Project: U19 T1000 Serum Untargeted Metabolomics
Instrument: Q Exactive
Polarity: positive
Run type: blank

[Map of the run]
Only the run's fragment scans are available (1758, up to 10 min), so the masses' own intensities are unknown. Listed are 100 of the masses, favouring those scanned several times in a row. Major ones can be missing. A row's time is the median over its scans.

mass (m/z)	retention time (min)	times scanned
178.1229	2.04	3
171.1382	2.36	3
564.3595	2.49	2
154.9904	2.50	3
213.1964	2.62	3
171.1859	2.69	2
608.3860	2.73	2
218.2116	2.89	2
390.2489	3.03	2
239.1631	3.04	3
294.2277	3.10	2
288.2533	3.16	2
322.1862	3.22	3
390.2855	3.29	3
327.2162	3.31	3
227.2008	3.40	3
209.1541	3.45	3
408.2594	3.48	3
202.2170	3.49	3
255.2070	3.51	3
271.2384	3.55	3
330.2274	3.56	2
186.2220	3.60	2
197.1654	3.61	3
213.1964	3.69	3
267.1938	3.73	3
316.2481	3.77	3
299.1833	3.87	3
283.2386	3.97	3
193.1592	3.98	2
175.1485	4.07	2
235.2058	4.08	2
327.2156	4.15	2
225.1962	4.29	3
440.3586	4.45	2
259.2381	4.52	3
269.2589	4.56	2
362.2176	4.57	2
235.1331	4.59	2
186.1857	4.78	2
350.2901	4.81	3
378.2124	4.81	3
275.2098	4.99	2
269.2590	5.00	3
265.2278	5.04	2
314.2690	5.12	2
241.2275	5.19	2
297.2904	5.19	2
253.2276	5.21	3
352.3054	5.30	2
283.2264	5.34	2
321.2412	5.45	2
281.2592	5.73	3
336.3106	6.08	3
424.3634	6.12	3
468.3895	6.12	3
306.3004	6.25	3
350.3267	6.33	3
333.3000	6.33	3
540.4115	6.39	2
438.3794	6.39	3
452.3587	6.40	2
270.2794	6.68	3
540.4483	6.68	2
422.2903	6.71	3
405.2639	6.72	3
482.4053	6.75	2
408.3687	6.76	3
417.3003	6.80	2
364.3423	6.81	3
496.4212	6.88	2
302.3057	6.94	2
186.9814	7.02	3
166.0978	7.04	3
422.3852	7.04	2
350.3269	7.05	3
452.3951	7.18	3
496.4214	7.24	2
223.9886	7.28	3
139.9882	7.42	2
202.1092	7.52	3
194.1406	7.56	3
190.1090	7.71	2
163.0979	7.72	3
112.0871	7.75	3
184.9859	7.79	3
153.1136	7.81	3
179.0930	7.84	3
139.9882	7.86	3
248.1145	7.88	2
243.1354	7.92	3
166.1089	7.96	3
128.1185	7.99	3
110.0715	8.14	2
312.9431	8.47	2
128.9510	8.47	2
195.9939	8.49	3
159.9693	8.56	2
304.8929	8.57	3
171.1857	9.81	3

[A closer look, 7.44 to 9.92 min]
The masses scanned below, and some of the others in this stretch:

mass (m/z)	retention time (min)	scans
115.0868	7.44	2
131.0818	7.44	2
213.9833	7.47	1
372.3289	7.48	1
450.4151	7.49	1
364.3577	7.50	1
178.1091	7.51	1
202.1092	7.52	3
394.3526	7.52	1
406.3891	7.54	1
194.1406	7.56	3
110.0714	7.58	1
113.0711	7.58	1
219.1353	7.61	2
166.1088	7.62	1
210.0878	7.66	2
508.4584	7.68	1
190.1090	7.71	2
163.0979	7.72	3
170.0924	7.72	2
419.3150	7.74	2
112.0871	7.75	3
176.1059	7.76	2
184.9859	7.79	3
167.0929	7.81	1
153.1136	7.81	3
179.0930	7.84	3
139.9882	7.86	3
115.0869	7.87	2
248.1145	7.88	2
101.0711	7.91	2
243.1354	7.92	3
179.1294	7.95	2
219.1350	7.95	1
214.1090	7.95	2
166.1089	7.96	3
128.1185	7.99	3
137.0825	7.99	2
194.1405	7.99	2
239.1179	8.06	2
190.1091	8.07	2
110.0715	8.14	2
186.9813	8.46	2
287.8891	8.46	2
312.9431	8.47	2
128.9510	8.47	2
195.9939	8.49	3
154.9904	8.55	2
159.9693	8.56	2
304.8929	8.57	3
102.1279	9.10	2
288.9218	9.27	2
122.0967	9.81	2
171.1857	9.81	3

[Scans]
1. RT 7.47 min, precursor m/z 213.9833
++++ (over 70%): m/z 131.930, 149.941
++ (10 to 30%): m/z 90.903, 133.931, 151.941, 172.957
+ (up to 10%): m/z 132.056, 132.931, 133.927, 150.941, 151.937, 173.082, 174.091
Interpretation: Reads as inorganic or metal-containing ion.

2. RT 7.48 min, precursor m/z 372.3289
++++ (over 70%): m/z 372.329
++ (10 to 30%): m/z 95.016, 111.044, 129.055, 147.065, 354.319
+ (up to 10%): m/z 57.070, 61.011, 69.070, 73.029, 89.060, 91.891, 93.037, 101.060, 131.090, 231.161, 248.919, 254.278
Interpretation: Mass differences fit H2O to 354.319. Small ions: 89.060 C4H9O2+, 73.029 C3H5O2+, 69.070 C5H9+, 57.070 C4H9+.

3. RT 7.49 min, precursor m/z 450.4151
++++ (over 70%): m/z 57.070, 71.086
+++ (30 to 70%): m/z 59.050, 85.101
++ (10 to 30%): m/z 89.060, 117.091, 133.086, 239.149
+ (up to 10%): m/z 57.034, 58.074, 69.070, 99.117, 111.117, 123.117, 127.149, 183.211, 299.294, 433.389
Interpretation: Likely formula C25H52O5 ([M+NH4]+, ion C25H56NO5+).
Chance of each structure for C25H52O5 [M+NH4]+: CCCCCCCCCCCCCOCC(C)OCC(C)OCC(C)OCC(C)O (in silico), p=19%; none of these, p=81%
Fragment ions: 57.034: C3H5O+; 57.070: C4H9+; 59.050: C3H7O+; 69.070: C5H9+; 71.086: C5H11+; 85.101: C6H13+; 99.117: C7H15+; 111.117: C8H15+; 117.091: C6H13O2+; 127.149: C9H19+; 183.211: C13H27+; 433.389: C25H53O5+ (NH3 lost)

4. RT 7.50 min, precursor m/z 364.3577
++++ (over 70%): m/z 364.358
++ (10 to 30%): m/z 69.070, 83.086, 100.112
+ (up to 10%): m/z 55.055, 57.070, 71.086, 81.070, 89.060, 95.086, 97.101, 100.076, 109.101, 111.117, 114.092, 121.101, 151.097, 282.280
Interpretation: Likely formula C24H45NO ([M+H]+, ion C24H46NO+).
Fragment ions: 55.055: C4H7+; 57.070: C4H9+; 69.070: C5H9+; 71.086: C5H11+; 81.070: C6H9+; 83.086: C6H11+; 95.086: C7H11+; 97.101: C7H13+; 100.076: C5H10NO+; 100.112: C6H14N+; 109.101: C8H13+; 111.117: C8H15+; 114.092: C6H12NO+; 282.280: C18H36NO+ (C6H10 lost); 364.358: C24H46NO+ (precursor)

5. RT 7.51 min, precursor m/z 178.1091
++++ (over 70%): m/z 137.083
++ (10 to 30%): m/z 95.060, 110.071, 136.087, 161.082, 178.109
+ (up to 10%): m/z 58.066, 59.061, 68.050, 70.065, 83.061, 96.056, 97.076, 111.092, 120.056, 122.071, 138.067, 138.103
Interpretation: Ion formula C8H12N5+; adduct and structure open.
Fragment ions: 59.061: C2H7N2+ (C6H5N3 lost); 68.050: C4H6N+ (C4H6N4 lost); 95.060: C5H7N2+ (C3H5N3 lost); 96.056: C4H6N3+ (C4H6N2 lost); 97.076: C5H9N2+ (C3H3N3 lost); 110.071: C5H8N3+ (C3H4N2 lost); 120.056: C6H6N3+ (C2H6N2 lost); 122.071: C6H8N3+ (C2H4N2 lost); 136.087: C7H10N3+ (CH2N2 lost); 137.083: C6H9N4+ (C2H3N lost); 138.103: C7H12N3+ (CN2 lost); 161.082: C8H9N4+ (NH3 lost); 178.109: C8H12N5+ (precursor)

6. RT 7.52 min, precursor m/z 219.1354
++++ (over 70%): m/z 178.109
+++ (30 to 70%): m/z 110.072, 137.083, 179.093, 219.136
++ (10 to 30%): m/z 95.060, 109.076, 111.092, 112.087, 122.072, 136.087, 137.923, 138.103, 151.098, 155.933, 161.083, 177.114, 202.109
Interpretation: Ion formula C10H15N6+; adduct and structure open.
Fragment ions: 95.060: C5H7N2+ (C5H8N4 lost); 109.076: C6H9N2+ (C4H6N4 lost); 110.072: C5H8N3+ (C5H7N3 lost); 111.092: C6H11N2+ (C4H4N4 lost); 112.087: C5H10N3+ (C5H5N3 lost); 122.072: C6H8N3+ (C4H7N3 lost); 136.087: C7H10N3+ (C3H5N3 lost); 137.083: C6H9N4+ (C4H6N2 lost); 138.103: C7H12N3+ (C3H3N3 lost); 151.098: C7H11N4+ (C3H4N2 lost); 161.083: C8H9N4+ (C2H6N2 lost); 178.109: C8H12N5+ (C2H3N lost); 202.109: C10H12N5+ (NH3 lost); 219.136: C10H15N6+ (precursor)

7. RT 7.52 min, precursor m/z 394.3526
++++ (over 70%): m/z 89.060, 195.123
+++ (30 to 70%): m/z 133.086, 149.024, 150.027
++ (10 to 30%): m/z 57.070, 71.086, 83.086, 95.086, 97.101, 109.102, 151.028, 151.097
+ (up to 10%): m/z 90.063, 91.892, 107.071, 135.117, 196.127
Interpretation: Likely formula C21H44O5 ([M+NH4]+, ion C21H48NO5+). A better scan would help confirm this.
Chance of each structure for C21H44O5 [M+NH4]+: 2-[2-[2-(2-tridecoxyethoxy)ethoxy]ethoxy]ethanol, CCCCCCCCCCCCCOCCOCCOCCOCCO, p=25%; 2-[2-[2-[2-(11-methyldodecoxy)ethoxy]ethoxy]ethoxy]ethanol, CC(C)CCCCCCCCCCOCCOCCOCCOCCO, p=3%; none of these, p=72%
Fragment ions: 57.070: C4H9+; 71.086: C5H11+; 83.086: C6H11+; 95.086: C7H11+; 97.101: C7H13+; 107.071: C4H11O3+; 109.102: C8H13+; 135.117: C10H15+; 151.097: C6H15O4+; 195.123: C8H19O5+ (C13H29N lost)

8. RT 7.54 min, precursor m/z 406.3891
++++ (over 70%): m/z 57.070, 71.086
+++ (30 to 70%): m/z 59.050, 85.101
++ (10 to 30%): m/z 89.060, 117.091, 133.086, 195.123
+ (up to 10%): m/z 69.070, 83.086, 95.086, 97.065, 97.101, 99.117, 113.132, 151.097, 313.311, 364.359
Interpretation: Likely formula C23H48O4 ([M+NH4]+, ion C23H52NO4+).
Chance of each structure for C23H48O4 [M+NH4]+: CCCCCCCCCCCCCCOCC(C)OCC(C)OCC(C)O, p=48%; 2-[2-(2-tetradecoxypropoxy)propoxy]propan-1-ol, CCCCCCCCCCCCCCOC(C)COC(C)COC(C)CO, p=4%; none of these, p=48%
Fragment ions: 57.070: C4H9+; 59.050: C3H7O+; 69.070: C5H9+; 71.086: C5H11+; 83.086: C6H11+; 85.101: C6H13+; 95.086: C7H11+; 97.065: C6H9O+; 97.101: C7H13+; 99.117: C7H15+; 113.132: C8H17+; 117.091: C6H13O2+; 151.097: C6H15O4+; 313.311: C20H41O2+

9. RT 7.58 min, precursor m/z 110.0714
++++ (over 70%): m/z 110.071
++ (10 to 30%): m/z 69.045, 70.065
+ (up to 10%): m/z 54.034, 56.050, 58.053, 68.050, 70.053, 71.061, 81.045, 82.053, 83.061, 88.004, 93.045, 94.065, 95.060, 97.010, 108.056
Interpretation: Ion formula C5H8N3+; adduct and structure open.
Fragment ions: 54.034: C3H4N+ (C2H4N2 lost); 56.050: C3H6N+ (C2H2N2 lost); 68.050: C4H6N+ (CH2N2 lost); 69.045: C3H5N2+ (C2H3N lost); 70.065: C4H8N+ (CN2 lost); 71.061: C3H7N2+ (C2HN lost); 81.045: C4H5N2+ (CH3N lost); 83.061: C4H7N2+ (HCN lost); 93.045: C5H5N2+ (NH3 lost); 110.071: C5H8N3+ (precursor)

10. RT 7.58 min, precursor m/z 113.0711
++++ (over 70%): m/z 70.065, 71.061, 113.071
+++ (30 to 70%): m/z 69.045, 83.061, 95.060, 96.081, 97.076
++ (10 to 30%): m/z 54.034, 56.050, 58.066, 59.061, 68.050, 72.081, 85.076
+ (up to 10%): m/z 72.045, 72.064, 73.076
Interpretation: Ion formula C5H9N2O+; adduct and structure open.
Fragment ions: 54.034: C3H4N+ (C2H5NO lost); 56.050: C3H6N+ (C2H3NO lost); 58.066: C3H8N+ (C2HNO lost); 59.061: C2H7N2+ (C3H2O lost); 68.050: C4H6N+ (CH3NO lost); 69.045: C3H5N2+ (C2H4O lost); 70.065: C4H8N+ (HNCO lost); 71.061: C3H7N2+ (C2H2O lost); 72.045: C3H6NO+ (C2H3N lost); 83.061: C4H7N2+ (CH2O lost); 85.076: C4H9N2+ (CO lost); 95.060: C5H7N2+ (H2O lost); 113.071: C5H9N2O+ (precursor)

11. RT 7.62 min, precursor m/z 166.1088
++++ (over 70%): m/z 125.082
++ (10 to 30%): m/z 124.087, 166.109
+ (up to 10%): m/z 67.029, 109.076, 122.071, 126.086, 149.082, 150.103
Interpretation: Ion formula C7H12N5+; adduct and structure open.
Fragment ions: 122.071: C6H8N3+ (CH4N2 lost); 124.087: C6H10N3+ (CH2N2 lost); 125.082: C5H9N4+ (C2H3N lost); 149.082: C7H9N4+ (NH3 lost); 166.109: C7H12N5+ (precursor)

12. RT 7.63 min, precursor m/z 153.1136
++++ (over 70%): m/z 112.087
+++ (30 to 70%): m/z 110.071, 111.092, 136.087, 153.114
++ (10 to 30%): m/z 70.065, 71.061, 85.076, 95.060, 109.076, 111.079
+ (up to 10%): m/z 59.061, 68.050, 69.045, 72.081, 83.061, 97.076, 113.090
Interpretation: Ion formula C7H13N4+; adduct and structure open.
Fragment ions: 59.061: C2H7N2+ (C5H6N2 lost); 68.050: C4H6N+ (C3H7N3 lost); 69.045: C3H5N2+ (C4H8N2 lost); 70.065: C4H8N+ (C3H5N3 lost); 71.061: C3H7N2+ (C4H6N2 lost); 72.081: C4H10N+ (C3H3N3 lost); 83.061: C4H7N2+ (C3H6N2 lost); 85.076: C4H9N2+ (C3H4N2 lost); 95.060: C5H7N2+ (C2H6N2 lost); 97.076: C5H9N2+ (C2H4N2 lost); 109.076: C6H9N2+ (CH4N2 lost); 110.071: C5H8N3+ (C2H5N lost); 111.092: C6H11N2+ (CH2N2 lost); 112.087: C5H10N3+ (C2H3N lost); 136.087: C7H10N3+ (NH3 lost); 153.114: C7H13N4+ (precursor)

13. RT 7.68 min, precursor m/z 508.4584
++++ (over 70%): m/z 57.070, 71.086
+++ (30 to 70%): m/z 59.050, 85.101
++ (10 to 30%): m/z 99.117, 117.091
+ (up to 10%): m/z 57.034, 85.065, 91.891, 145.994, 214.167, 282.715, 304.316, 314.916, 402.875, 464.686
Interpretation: Likely formula C28H58O6 ([M+NH4]+, ion C28H62NO6+).
Chance of each structure for C28H58O6 [M+NH4]+: CCCCCCCCCCCCCOCC(C)OCC(C)OCC(C)OCC(C)OCC(C)O (in silico), p=9%; CCCCCCCCCCCCCCCCOCC(C)OCC(C)OCCOCCOCCO (in silico), p=4%; none of these, p=87%
Fragment ions: 57.034: C3H5O+; 57.070: C4H9+; 59.050: C3H7O+; 71.086: C5H11+; 85.065: C5H9O+; 85.101: C6H13+; 99.117: C7H15+; 117.091: C6H13O2+

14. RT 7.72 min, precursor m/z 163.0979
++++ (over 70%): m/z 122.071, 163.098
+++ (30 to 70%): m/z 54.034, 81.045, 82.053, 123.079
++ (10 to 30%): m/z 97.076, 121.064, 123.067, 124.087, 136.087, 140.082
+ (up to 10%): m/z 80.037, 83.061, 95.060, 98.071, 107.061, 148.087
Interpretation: Ion formula C8H11N4+; adduct and structure open.
Fragment ions: 54.034: C3H4N+ (C5H7N3 lost); 81.045: C4H5N2+ (C4H6N2 lost); 83.061: C4H7N2+ (C4H4N2 lost); 95.060: C5H7N2+ (C3H4N2 lost); 97.076: C5H9N2+ (C3H2N2 lost); 98.071: C4H8N3+ (C4H3N lost); 107.061: C6H7N2+ (C2H4N2 lost); 121.064: C6H7N3+•; 122.071: C6H8N3+ (C2H3N lost); 123.067: C5H7N4+ (C3H4 lost); 123.079: C6H9N3+•; 124.087: C6H10N3+ (C2HN lost); 136.087: C7H10N3+ (HCN lost); 163.098: C8H11N4+ (precursor)

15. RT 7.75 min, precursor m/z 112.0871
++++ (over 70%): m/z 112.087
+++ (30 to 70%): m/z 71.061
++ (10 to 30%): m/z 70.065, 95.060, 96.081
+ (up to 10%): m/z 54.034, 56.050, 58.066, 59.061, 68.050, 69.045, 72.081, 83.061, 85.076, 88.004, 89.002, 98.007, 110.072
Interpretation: Ion formula C5H10N3+; adduct and structure open.
Fragment ions: 54.034: C3H4N+ (C2H6N2 lost); 56.050: C3H6N+ (C2H4N2 lost); 58.066: C3H8N+ (C2H2N2 lost); 59.061: C2H7N2+ (C3H3N lost); 68.050: C4H6N+ (CH4N2 lost); 69.045: C3H5N2+ (C2H5N lost); 70.065: C4H8N+ (CH2N2 lost); 71.061: C3H7N2+ (C2H3N lost); 72.081: C4H10N+ (CN2 lost); 83.061: C4H7N2+ (CH3N lost); 85.076: C4H9N2+ (HCN lost); 95.060: C5H7N2+ (NH3 lost); 112.087: C5H10N3+ (precursor)

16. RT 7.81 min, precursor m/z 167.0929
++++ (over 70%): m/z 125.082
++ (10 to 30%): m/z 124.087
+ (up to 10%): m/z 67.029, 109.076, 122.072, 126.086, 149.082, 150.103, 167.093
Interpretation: Likely formula C7H10N4O ([M+H]+, ion C7H11N4O+). Likely class: Organonitrogen compounds.
Chance of each structure for C7H10N4O [M+H]+: CC(=O)Nc1nc(C)nc(C)n1 (in silico), p=6%; CC(=O)Nc1nnc(C)c(C)n1 (in silico), p=5%; N-[6-(methylamino)pyrimidin-4-yl]acetamide, CNc1cc(NC(C)=O)ncn1, p=4%; none of these, p=85%
Fragment ions: 124.087: C6H10N3+ (HNCO lost); 125.082: C5H9N4+ (C2H2O lost); 149.082: C7H9N4+ (H2O lost); 167.093: C7H11N4O+ (precursor)

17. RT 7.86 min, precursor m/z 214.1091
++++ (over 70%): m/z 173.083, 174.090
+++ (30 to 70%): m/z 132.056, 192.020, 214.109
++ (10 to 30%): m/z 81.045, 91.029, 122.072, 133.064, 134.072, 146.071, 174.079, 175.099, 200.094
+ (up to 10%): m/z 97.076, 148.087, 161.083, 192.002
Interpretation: Ion formula C11H12N5+; adduct and structure open.
Fragment ions: 81.045: C4H5N2+ (C7H7N3 lost); 91.029: C5H3N2+ (C6H9N3 lost); 97.076: C5H9N2+ (C6H3N3 lost); 122.072: C6H8N3+ (C5H4N2 lost); 132.056: C7H6N3+ (C4H6N2 lost); 133.064: C7H7N3+•; 134.072: C7H8N3+ (C4H4N2 lost); 146.071: C8H8N3+ (C3H4N2 lost); 148.087: C8H10N3+ (C3H2N2 lost); 161.083: C8H9N4+ (C3H3N lost); 173.083: C9H9N4+ (C2H3N lost); 174.079: C8H8N5+ (C3H4 lost); 174.090: C9H10N4+•; 175.099: C9H11N4+ (C2HN lost); 200.094: C10H10N5+ (CH2 lost); 214.109: C11H12N5+ (precursor)

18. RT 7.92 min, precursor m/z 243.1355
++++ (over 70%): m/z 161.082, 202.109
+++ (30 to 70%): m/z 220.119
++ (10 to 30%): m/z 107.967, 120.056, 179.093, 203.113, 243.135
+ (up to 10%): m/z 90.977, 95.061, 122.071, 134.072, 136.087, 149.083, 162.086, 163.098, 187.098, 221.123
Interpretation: Ion formula C12H15N6+; adduct and structure open. This ion alone may not settle the call.
Fragment ions: 95.061: C5H7N2+ (C7H8N4 lost); 120.056: C6H6N3+ (C6H9N3 lost); 122.071: C6H8N3+ (C6H7N3 lost); 134.072: C7H8N3+ (C5H7N3 lost); 136.087: C7H10N3+ (C5H5N3 lost); 149.083: C7H9N4+ (C5H6N2 lost); 161.082: C8H9N4+ (C4H6N2 lost); 163.098: C8H11N4+ (C4H4N2 lost); 187.098: C10H11N4+ (C2H4N2 lost); 202.109: C10H12N5+ (C2H3N lost); 243.135: C12H15N6+ (precursor)

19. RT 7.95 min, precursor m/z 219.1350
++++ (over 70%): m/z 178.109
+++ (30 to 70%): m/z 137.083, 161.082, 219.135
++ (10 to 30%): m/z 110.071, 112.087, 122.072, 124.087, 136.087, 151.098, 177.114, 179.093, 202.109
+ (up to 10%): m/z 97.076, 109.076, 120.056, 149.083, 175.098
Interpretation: Ion formula C10H15N6+; adduct and structure open.
Fragment ions: 97.076: C5H9N2+ (C5H6N4 lost); 109.076: C6H9N2+ (C4H6N4 lost); 110.071: C5H8N3+ (C5H7N3 lost); 112.087: C5H10N3+ (C5H5N3 lost); 120.056: C6H6N3+ (C4H9N3 lost); 122.072: C6H8N3+ (C4H7N3 lost); 124.087: C6H10N3+ (C4H5N3 lost); 136.087: C7H10N3+ (C3H5N3 lost); 137.083: C6H9N4+ (C4H6N2 lost); 149.083: C7H9N4+ (C3H6N2 lost); 151.098: C7H11N4+ (C3H4N2 lost); 161.082: C8H9N4+ (C2H6N2 lost); 175.098: C9H11N4+ (CH4N2 lost); 178.109: C8H12N5+ (C2H3N lost); 202.109: C10H12N5+ (NH3 lost); 219.135: C10H15N6+ (precursor)

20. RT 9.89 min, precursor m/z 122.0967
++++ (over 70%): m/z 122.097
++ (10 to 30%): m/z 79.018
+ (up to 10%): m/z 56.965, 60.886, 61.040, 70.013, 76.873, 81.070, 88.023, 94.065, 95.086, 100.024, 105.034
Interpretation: Ion formula C8H12N+; adduct and structure open. A better scan would help confirm this.

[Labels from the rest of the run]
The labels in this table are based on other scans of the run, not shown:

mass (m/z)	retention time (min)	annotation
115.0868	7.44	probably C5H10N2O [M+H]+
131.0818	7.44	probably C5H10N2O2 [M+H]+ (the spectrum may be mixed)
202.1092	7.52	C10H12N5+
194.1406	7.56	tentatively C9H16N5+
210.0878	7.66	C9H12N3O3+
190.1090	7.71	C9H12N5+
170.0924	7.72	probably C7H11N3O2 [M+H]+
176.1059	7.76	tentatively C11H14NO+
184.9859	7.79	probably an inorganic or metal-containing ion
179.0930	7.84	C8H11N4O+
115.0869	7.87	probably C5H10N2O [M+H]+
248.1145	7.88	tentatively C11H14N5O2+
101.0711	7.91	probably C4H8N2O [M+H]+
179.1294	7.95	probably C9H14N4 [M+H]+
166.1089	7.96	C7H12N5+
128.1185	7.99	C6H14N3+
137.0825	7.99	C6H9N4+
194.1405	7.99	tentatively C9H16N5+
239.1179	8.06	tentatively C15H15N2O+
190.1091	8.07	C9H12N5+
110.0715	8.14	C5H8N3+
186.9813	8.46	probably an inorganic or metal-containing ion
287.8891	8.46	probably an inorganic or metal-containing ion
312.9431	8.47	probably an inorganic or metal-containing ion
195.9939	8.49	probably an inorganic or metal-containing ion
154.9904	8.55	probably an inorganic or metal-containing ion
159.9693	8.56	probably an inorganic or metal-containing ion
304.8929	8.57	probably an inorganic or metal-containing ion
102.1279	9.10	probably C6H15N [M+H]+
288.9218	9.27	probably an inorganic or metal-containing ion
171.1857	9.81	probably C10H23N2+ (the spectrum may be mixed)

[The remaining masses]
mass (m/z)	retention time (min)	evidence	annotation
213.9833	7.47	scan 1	probably an inorganic or metal-containing ion
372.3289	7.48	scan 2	unlabelled
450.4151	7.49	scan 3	probably C25H52O5 [M+NH4]+
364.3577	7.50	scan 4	probably C24H45NO [M+H]+
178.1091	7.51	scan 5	C8H12N5+
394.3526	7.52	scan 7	probably C21H44O5 [M+NH4]+, in a PEG-type series, so probably a contaminant
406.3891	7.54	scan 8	probably C23H48O4 [M+NH4]+
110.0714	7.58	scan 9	C5H8N3+
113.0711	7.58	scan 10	C5H9N2O+
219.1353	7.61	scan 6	C10H15N6+
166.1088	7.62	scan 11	C7H12N5+
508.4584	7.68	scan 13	probably C28H58O6 [M+NH4]+
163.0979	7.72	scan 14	C8H11N4+
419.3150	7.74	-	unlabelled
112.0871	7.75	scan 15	C5H10N3+
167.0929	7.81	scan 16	probably C7H10N4O [M+H]+
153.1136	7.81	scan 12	C7H13N4+
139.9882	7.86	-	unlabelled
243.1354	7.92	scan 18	probably C12H15N6+
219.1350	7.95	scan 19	C10H15N6+
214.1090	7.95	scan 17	C11H12N5+
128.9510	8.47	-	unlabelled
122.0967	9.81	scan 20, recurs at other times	probably C8H12N+ (perhaps background, or a peak's tail)